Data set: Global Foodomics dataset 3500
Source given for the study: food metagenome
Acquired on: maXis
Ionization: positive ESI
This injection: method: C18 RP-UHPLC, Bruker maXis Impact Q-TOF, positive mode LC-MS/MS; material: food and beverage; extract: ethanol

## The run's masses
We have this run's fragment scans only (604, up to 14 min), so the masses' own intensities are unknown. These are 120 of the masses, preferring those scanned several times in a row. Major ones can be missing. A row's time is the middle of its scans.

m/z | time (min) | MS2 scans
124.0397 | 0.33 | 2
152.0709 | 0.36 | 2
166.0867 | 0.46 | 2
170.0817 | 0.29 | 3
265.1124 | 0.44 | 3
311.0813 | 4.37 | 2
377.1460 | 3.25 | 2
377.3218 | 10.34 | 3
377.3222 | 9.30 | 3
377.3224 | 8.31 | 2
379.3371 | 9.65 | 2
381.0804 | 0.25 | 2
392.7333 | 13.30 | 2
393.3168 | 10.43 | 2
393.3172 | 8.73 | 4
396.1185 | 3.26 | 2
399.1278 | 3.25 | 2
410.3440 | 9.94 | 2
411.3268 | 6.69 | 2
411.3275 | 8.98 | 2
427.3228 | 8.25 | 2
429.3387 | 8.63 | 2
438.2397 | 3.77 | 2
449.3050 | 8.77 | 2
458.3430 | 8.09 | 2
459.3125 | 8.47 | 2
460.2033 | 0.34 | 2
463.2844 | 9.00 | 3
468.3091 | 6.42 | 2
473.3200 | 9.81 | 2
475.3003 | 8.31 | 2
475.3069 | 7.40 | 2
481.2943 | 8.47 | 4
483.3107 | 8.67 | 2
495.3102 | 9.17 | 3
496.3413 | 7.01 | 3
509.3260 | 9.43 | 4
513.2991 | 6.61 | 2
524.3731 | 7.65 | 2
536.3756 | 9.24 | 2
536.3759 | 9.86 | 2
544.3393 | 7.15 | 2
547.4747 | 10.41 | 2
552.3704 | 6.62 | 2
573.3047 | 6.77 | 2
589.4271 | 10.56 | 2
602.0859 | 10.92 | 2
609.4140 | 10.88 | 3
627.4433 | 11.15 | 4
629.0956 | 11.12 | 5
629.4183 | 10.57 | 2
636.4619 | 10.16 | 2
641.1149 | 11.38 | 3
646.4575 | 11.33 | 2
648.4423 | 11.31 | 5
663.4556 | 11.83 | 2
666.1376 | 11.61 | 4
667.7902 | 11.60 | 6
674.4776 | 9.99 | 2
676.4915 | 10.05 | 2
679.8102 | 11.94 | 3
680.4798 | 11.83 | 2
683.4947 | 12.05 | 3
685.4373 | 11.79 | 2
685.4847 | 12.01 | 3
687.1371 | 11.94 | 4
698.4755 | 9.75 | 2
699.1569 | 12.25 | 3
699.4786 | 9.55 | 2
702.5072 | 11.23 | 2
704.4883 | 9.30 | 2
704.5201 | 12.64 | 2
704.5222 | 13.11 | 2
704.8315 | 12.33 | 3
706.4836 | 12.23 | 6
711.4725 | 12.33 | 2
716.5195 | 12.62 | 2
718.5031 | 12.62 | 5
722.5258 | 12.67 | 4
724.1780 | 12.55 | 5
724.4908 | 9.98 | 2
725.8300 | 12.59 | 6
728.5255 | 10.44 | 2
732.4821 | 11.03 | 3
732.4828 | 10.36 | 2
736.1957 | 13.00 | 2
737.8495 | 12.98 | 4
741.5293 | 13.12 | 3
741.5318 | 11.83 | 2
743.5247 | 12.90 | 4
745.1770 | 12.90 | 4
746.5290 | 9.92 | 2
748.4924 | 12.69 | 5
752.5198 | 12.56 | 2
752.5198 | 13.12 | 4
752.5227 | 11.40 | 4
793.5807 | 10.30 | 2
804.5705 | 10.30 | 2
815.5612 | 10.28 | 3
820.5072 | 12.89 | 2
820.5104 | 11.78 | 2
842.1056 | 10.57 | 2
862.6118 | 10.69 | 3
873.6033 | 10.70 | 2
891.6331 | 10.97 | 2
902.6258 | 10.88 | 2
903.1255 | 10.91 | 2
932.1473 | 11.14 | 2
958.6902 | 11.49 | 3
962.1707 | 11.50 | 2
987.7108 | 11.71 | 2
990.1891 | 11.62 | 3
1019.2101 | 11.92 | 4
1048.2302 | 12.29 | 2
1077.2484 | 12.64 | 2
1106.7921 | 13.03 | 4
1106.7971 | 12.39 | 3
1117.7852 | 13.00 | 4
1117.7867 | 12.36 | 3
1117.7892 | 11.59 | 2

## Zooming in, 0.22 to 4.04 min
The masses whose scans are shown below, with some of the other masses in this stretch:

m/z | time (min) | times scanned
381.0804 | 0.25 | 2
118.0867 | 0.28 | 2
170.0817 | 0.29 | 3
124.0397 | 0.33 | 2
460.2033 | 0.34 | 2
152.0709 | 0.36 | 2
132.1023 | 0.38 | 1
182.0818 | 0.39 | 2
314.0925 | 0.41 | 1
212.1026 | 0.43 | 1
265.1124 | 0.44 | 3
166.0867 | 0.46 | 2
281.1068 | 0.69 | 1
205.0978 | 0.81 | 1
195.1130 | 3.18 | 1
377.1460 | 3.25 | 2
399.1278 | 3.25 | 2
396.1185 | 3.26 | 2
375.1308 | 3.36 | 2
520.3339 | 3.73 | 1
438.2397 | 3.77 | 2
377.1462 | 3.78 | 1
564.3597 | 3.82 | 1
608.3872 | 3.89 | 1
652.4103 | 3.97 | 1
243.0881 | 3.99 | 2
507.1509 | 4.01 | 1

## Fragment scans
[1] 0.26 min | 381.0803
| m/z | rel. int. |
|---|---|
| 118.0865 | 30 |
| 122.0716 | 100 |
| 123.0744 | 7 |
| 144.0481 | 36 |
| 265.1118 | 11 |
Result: Tentative composition C15H18NaO10+. A better scan would help confirm this. Confidence 0.89.

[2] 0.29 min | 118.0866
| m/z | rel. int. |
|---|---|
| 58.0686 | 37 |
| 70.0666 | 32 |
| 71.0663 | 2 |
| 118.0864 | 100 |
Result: The ion is C5H12NO2+.

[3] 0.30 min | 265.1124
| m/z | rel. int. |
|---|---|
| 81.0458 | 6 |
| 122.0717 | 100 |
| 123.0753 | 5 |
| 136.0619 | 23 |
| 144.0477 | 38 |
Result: Thiamine, C12H17N4OS, [M]+, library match (level 2). SMILES s1c[n+](Cc2cnc(C)[nH]c2=N)c(C)c1CCO No standard was run, so an isomer is possible. Belongs to Diazines.
Peak formulas, by exact mass: 144.0477 C6H10NOS+; 122.0717 C6H8N3+ (*Cc1cnc(C)[nH]c1=N); 81.0458 C4H5N2+

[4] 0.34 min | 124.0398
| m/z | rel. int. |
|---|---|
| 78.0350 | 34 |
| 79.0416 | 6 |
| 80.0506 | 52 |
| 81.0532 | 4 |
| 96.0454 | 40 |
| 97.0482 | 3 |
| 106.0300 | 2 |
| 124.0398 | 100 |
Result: [M+H]+ of C6H5NO2, probably nicotinic acid, O=C(O)c1cccnc1. Confidence 0.89. Likely class: Pyridines and derivatives.
Peak formulas, by exact mass: 124.0398 C6H6NO2+ (precursor); 106.0300 C6H4NO+; 96.0454 C5H6NO+; 80.0506 C5H6N+; 79.0416 C5H5N+•; 78.0350 C5H4N+
Ranked candidates for C6H5NO2 [M+H]+: 0.89 nicotinic acid, O=C(O)c1cccnc1; 0.11 other

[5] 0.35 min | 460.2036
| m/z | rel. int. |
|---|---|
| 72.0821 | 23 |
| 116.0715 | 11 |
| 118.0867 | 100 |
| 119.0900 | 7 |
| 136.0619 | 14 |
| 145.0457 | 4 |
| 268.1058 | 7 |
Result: Tentative composition C17H34NO13+. Another ion of the same compound would help confirm this. Confidence 0.55.
Peak formulas, by exact mass: 136.0619 C4H10NO4+; 118.0867 C5H12NO2+; 116.0715 C5H10NO2+

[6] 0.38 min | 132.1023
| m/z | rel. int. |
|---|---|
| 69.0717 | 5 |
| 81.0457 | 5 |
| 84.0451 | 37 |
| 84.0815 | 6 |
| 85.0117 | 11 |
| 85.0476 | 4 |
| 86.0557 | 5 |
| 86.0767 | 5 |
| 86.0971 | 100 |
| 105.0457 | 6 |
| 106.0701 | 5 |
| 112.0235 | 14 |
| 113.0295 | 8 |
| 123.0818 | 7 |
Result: Likely formula C6H13NO2 ([M+H]+, ion C6H14NO2+). Confidence 0.90. Likely class: Carboxylic acids and derivatives.
Peak formulas, by exact mass: 86.0971 C5H12N+; 84.0815 C5H10N+; 84.0451 C4H6NO+
Ranked candidates for C6H13NO2 [M+H]+: 0.09 Leucine, CC(C)CC(N)C(=O)O; 0.03 Isoleucine, CCC(C)C(N)C(=O)O; 0.03 Norleucine, CCCCC(N)C(=O)O; 0.85 other

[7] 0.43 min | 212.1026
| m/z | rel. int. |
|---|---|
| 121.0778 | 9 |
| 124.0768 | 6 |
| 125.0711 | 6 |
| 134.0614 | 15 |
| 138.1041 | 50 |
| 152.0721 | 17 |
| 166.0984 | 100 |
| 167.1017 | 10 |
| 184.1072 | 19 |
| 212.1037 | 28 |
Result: Likely formula C9H13N3O3 ([M+H]+, ion C9H14N3O3+). Confidence 0.92. Likely class: Carboxylic acids and derivatives.
Peak formulas, by exact mass: 212.1037 C9H14N3O3+ (precursor); 166.0984 C8H12N3O+; 152.0721 C8H10NO2+; 134.0614 C8H8NO+; 125.0711 C6H9N2O+; 124.0768 C7H10NO+

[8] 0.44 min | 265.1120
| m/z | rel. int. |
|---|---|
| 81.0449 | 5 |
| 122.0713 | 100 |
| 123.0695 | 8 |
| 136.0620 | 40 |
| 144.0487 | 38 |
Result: The ion is C12H17N4OS+. Confidence 1.00. Likely class: Diazines.
Peak formulas, by exact mass: 144.0487 C6H10NOS+; 122.0713 C6H8N3+; 81.0449 C4H5N2+

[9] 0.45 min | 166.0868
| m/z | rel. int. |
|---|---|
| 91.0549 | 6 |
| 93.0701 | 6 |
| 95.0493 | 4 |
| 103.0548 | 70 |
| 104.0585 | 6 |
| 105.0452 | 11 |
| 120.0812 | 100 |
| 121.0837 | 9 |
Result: Phenylalanine, C9H11NO2, [M+H]+, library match (level 2). SMILES NC(Cc1ccccc1)C(=O)O. Belongs to Organic acids and derivatives > Carboxylic acids and derivatives.
Peak formulas, by exact mass: 120.0812 C8H10N+ phenylalanine immonium; 103.0548 C8H7+; 95.0493 C6H7O+; 93.0701 C7H9+ (*Cc1ccccc1); 91.0549 C7H7+ benzyl/tropylium

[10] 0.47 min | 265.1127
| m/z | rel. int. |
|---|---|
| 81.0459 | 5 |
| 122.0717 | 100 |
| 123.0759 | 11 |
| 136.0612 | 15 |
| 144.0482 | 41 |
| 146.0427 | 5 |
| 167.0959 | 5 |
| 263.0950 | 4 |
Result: Thiamine, C12H17N4OS, [M]+, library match (level 2). SMILES Cc1ncc(C[n+]2csc(CCO)c2C)c(=N)[nH]1. (Diazines).
Peak formulas, by exact mass: 144.0482 C6H10NOS+; 122.0717 C6H8N3+ (*Cc1cnc(C)[nH]c1=N); 81.0459 C4H5N2+

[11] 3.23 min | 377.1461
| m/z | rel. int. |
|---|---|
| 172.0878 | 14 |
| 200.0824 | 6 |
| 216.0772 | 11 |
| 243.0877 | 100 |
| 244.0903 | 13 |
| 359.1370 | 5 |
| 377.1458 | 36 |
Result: [M+H]+ of Riboflavin (C17H20N4O6); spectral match. Cc1cc2nc3c(=O)[nH]c(=O)nc-3n(CC(O)C(O)C(O)CO)c2cc1C. Class: Organoheterocyclic compounds > Pteridines and derivatives.
Peak formulas, by exact mass: 377.1458 C17H21N4O6+ (precursor); 359.1370 C17H19N4O5+; 200.0824 C11H10N3O+; 172.0878 C10H10N3+

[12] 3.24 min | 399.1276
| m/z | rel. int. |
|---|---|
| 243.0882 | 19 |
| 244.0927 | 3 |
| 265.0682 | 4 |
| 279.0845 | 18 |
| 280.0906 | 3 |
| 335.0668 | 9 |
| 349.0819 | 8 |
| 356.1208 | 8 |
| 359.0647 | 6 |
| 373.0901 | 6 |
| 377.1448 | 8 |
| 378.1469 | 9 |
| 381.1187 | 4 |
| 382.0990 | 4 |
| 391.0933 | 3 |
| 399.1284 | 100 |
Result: Appears at about the same time as scan 11, and the two masses fit one molecule, C17H20N4O6, as [M+H]+ there and [M+Na]+ here. [M+Na]+ of C17H20N4O6, probably Riboflavin, Cc1cc2nc3c(=O)[nH]c(=O)nc-3n(CC(O)C(O)C(O)CO)c2cc1C.

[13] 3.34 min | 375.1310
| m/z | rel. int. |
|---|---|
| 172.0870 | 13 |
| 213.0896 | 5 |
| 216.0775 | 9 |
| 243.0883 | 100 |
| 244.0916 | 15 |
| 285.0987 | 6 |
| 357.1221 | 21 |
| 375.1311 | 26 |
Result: Likely formula C17H18N4O6 ([M+H]+, ion C17H19N4O6+). Confidence 0.95. Likely class: Pteridines and derivatives.
Peak formulas, by exact mass: 375.1311 C17H19N4O6+ (precursor); 357.1221 C17H17N4O5+; 285.0987 C14H13N4O3+; 243.0883 C12H11N4O2+; 216.0775 C11H10N3O2+; 172.0870 C10H10N3+
Ranked candidates for C17H18N4O6 [M+H]+: 0.27 Cc1cc2nc3c(=O)[nH]c(=O)nc-3n(CC(O)C(O)C(=O)CO)c2cc1C; 0.06 Cc1cc2nc3c(=O)[nH]c(=O)nc-3n(CC3OC(O)C(O)C3O)c2cc1C; 0.67 other

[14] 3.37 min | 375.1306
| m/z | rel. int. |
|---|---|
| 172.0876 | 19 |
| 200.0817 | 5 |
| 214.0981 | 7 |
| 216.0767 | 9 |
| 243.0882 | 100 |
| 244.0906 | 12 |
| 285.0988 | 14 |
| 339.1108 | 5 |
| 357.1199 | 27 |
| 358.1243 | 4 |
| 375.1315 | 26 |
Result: Likely formula C17H18N4O6 ([M+H]+, ion C17H19N4O6+). Confidence 0.96. Likely class: Pteridines and derivatives.
Peak formulas, by exact mass: 375.1315 C17H19N4O6+ (precursor); 357.1199 C17H17N4O5+; 339.1108 C17H15N4O4+; 285.0988 C14H13N4O3+; 243.0882 C12H11N4O2+; 216.0767 C11H10N3O2+; 214.0981 C12H12N3O+; 200.0817 C11H10N3O+; 172.0876 C10H10N3+
Ranked candidates for C17H18N4O6 [M+H]+: 0.27 Cc1cc2nc3c(=O)[nH]c(=O)nc-3n(CC(O)C(O)C(=O)CO)c2cc1C; 0.06 Cc1cc2nc3c(=O)[nH]c(=O)nc-3n(CC3OC(O)C(O)C3O)c2cc1C; 0.67 other

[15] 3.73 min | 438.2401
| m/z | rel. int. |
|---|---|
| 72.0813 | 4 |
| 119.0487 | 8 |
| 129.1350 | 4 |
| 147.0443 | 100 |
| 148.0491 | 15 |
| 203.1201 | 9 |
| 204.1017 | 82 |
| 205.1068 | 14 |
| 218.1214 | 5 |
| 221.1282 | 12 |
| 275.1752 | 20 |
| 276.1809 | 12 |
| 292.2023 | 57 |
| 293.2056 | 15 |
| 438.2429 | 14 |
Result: [M+H]+ of Dicoumaroyl Spermidine (C25H31N3O4); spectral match. O=C(C=Cc1ccc(O)cc1)NCCCCNCCCNC(=O)C=Cc1ccc(O)cc1. Class: Benzenoids / Benzene and substituted derivatives.
Peak formulas, by exact mass: 438.2429 C25H32N3O4+ (precursor); 292.2023 C16H26N3O2+; 275.1752 C16H23N2O2+; 221.1282 C12H17N2O2+ (*NCCCNC(=O)C=Cc1ccc(O)cc1); 204.1017 C12H14NO2+ (*CCCNC(=O)C=Cc1ccc(O)cc1); 147.0443 C9H7O2+ coumaroyl acylium; 119.0487 C8H7O+ (*C=Cc1ccc(O)cc1); 72.0813 C4H10N+

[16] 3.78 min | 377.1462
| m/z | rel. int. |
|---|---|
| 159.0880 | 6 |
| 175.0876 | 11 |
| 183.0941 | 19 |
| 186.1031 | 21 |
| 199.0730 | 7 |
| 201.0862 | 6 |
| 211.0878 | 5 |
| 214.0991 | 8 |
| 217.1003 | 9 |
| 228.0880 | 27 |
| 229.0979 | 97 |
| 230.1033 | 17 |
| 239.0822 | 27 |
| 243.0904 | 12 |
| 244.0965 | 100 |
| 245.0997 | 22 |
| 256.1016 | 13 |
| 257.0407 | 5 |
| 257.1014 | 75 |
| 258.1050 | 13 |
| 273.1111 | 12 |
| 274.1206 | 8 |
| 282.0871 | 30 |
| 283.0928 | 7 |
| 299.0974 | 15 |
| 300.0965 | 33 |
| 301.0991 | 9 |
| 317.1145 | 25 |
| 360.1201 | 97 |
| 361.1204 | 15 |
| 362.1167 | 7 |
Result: [M+H]+ of C17H20N4O6, probably Riboflavin, Cc1cc2nc3c(=O)[nH]c(=O)nc-3n(CC(O)C(O)C(O)CO)c2cc1C. Confidence 0.80. Likely class: Pteridines and derivatives.
Peak formulas, by exact mass: 360.1201 C17H18N3O6+; 317.1145 C16H17N2O5+; 282.0871 C15H12N3O3+; 274.1206 C14H16N3O3+; 273.1111 C14H15N3O3+•; 257.1014 C10H15N3O5+•; 243.0904 C14H13NO3+•; 239.0822 C14H11N2O2+; 229.0979 C13H13N2O2+; 228.0880 C10H14NO5+; 214.0991 C12H12N3O+; 211.0878 C13H11N2O+; 199.0730 C8H11N2O4+; 186.1031 C11H12N3+; 175.0876 C10H11N2O+; 159.0880 C5H11N4O2+
Ranked candidates for C17H20N4O6 [M+H]+: 0.80 Riboflavin, Cc1cc2nc3c(=O)[nH]c(=O)nc-3n(CC(O)C(O)C(O)CO)c2cc1C; 0.20 other

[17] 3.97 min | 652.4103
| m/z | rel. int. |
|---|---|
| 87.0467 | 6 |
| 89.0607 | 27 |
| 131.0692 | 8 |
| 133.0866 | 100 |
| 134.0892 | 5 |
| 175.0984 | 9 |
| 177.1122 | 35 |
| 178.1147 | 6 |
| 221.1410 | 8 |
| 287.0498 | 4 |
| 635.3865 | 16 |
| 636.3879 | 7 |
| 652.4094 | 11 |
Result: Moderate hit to HO-PEG14-OH, OCCOCCOCCOCCOCCOCCOCCOCCOCCOCCOCCOCCOCCOCCO; C28H58O15 as [M+NH4]+. The formula is firmer than the structure.
Peak formulas, by exact mass: 652.4094 C28H62NO15+ (precursor); 635.3865 C28H59O15+; 177.1122 C8H17O4+; 133.0866 C6H13O3+; 89.0607 C4H9O2+

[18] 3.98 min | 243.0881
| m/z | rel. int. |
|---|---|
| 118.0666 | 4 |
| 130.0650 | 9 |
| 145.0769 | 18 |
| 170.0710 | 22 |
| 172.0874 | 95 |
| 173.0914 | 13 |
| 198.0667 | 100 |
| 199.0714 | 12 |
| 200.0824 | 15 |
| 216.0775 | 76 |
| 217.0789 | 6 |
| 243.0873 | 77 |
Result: Level 2: lumichrome | C12H10N4O2 | [M+H]+ | Cc1cc2nc3[nH]c(=O)[nH]c(=O)c3nc2cc1C. Belongs to Organoheterocyclic compounds > Pteridines and derivatives.
Peak formulas, by exact mass: 243.0873 C12H11N4O2+ (precursor); 216.0775 C11H10N3O2+; 200.0824 C11H10N3O+; 198.0667 C11H8N3O+; 172.0874 C10H10N3+; 170.0710 C10H8N3+; 145.0769 C9H9N2+; 130.0650 C9H8N+; 118.0666 C8H8N+

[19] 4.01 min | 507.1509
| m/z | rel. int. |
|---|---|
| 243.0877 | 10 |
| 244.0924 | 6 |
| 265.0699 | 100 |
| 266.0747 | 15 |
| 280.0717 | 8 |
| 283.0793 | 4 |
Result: Comes out with scan 18, and together they fit one molecule, C12H10N4O2, as [M+H]+ there and [2M+Na]+ here. That would make the ion C24H20N8NaO4+.
Peak formulas, by exact mass: 244.0924 C8H11N7NaO+; 243.0877 C12H11N4O2+

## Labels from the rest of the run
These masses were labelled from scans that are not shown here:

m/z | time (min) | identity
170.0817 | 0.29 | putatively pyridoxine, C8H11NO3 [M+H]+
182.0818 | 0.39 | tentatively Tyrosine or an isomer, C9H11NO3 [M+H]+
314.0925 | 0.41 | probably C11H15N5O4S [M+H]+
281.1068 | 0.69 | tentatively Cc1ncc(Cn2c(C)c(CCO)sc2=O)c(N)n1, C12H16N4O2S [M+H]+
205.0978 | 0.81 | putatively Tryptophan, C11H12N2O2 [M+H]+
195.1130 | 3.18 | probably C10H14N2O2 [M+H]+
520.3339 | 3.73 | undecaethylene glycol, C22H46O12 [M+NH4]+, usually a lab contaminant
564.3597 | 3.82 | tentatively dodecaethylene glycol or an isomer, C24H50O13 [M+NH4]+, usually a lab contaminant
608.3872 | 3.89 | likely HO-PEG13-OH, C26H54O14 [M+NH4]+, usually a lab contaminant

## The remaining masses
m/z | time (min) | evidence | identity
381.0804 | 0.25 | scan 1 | tentatively C15H18NaO10+
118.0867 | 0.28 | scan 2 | probably C5H12NO2+
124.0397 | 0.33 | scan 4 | likely nicotinic acid, C6H5NO2 [M+H]+
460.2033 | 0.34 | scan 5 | tentatively C17H34NO13+
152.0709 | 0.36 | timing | probably [M+H-H2O]+ of the molecule that gives 170.0817 (putatively pyridoxine)
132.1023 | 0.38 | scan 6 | probably C6H13NO2 [M+H]+
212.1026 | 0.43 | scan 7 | probably C9H13N3O3 [M+H]+
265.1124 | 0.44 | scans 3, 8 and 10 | putatively Thiamine, C12H17N4OS [M]+
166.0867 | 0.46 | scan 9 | putatively Phenylalanine, C9H11NO2 [M+H]+
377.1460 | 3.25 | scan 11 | putatively Riboflavin, C17H20N4O6 [M+H]+
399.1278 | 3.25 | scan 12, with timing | probably [M+Na]+ of the molecule that gives 377.1460 (putatively Riboflavin)
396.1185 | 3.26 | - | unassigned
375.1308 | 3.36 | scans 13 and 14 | probably C17H18N4O6 [M+H]+
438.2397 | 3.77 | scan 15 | putatively Dicoumaroyl Spermidine, C25H31N3O4 [M+H]+
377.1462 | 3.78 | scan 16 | likely Riboflavin, C17H20N4O6 [M+H]+
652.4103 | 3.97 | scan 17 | tentatively HO-PEG14-OH or an isomer, C28H58O15 [M+NH4]+, usually a lab contaminant
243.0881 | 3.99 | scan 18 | putatively lumichrome, C12H10N4O2 [M+H]+
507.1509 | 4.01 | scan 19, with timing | probably [2M+Na]+ of the molecule that gives 243.0881 (putatively lumichrome)

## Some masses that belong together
- At 0.29 min, 2 masses probably come from one molecule, putatively pyridoxine (C8H11NO3): 170.0817 [M+H]+ and 152.0709 [M+H-H2O]+.
- At 3.25 min, 2 masses probably come from one molecule, putatively Riboflavin (C17H20N4O6): 377.1460 [M+H]+ and 399.1278 [M+Na]+.
- At 3.99 min, 2 masses probably come from one molecule, putatively lumichrome (C12H10N4O2): 243.0881 [M+H]+ and 507.1509 [2M+Na]+.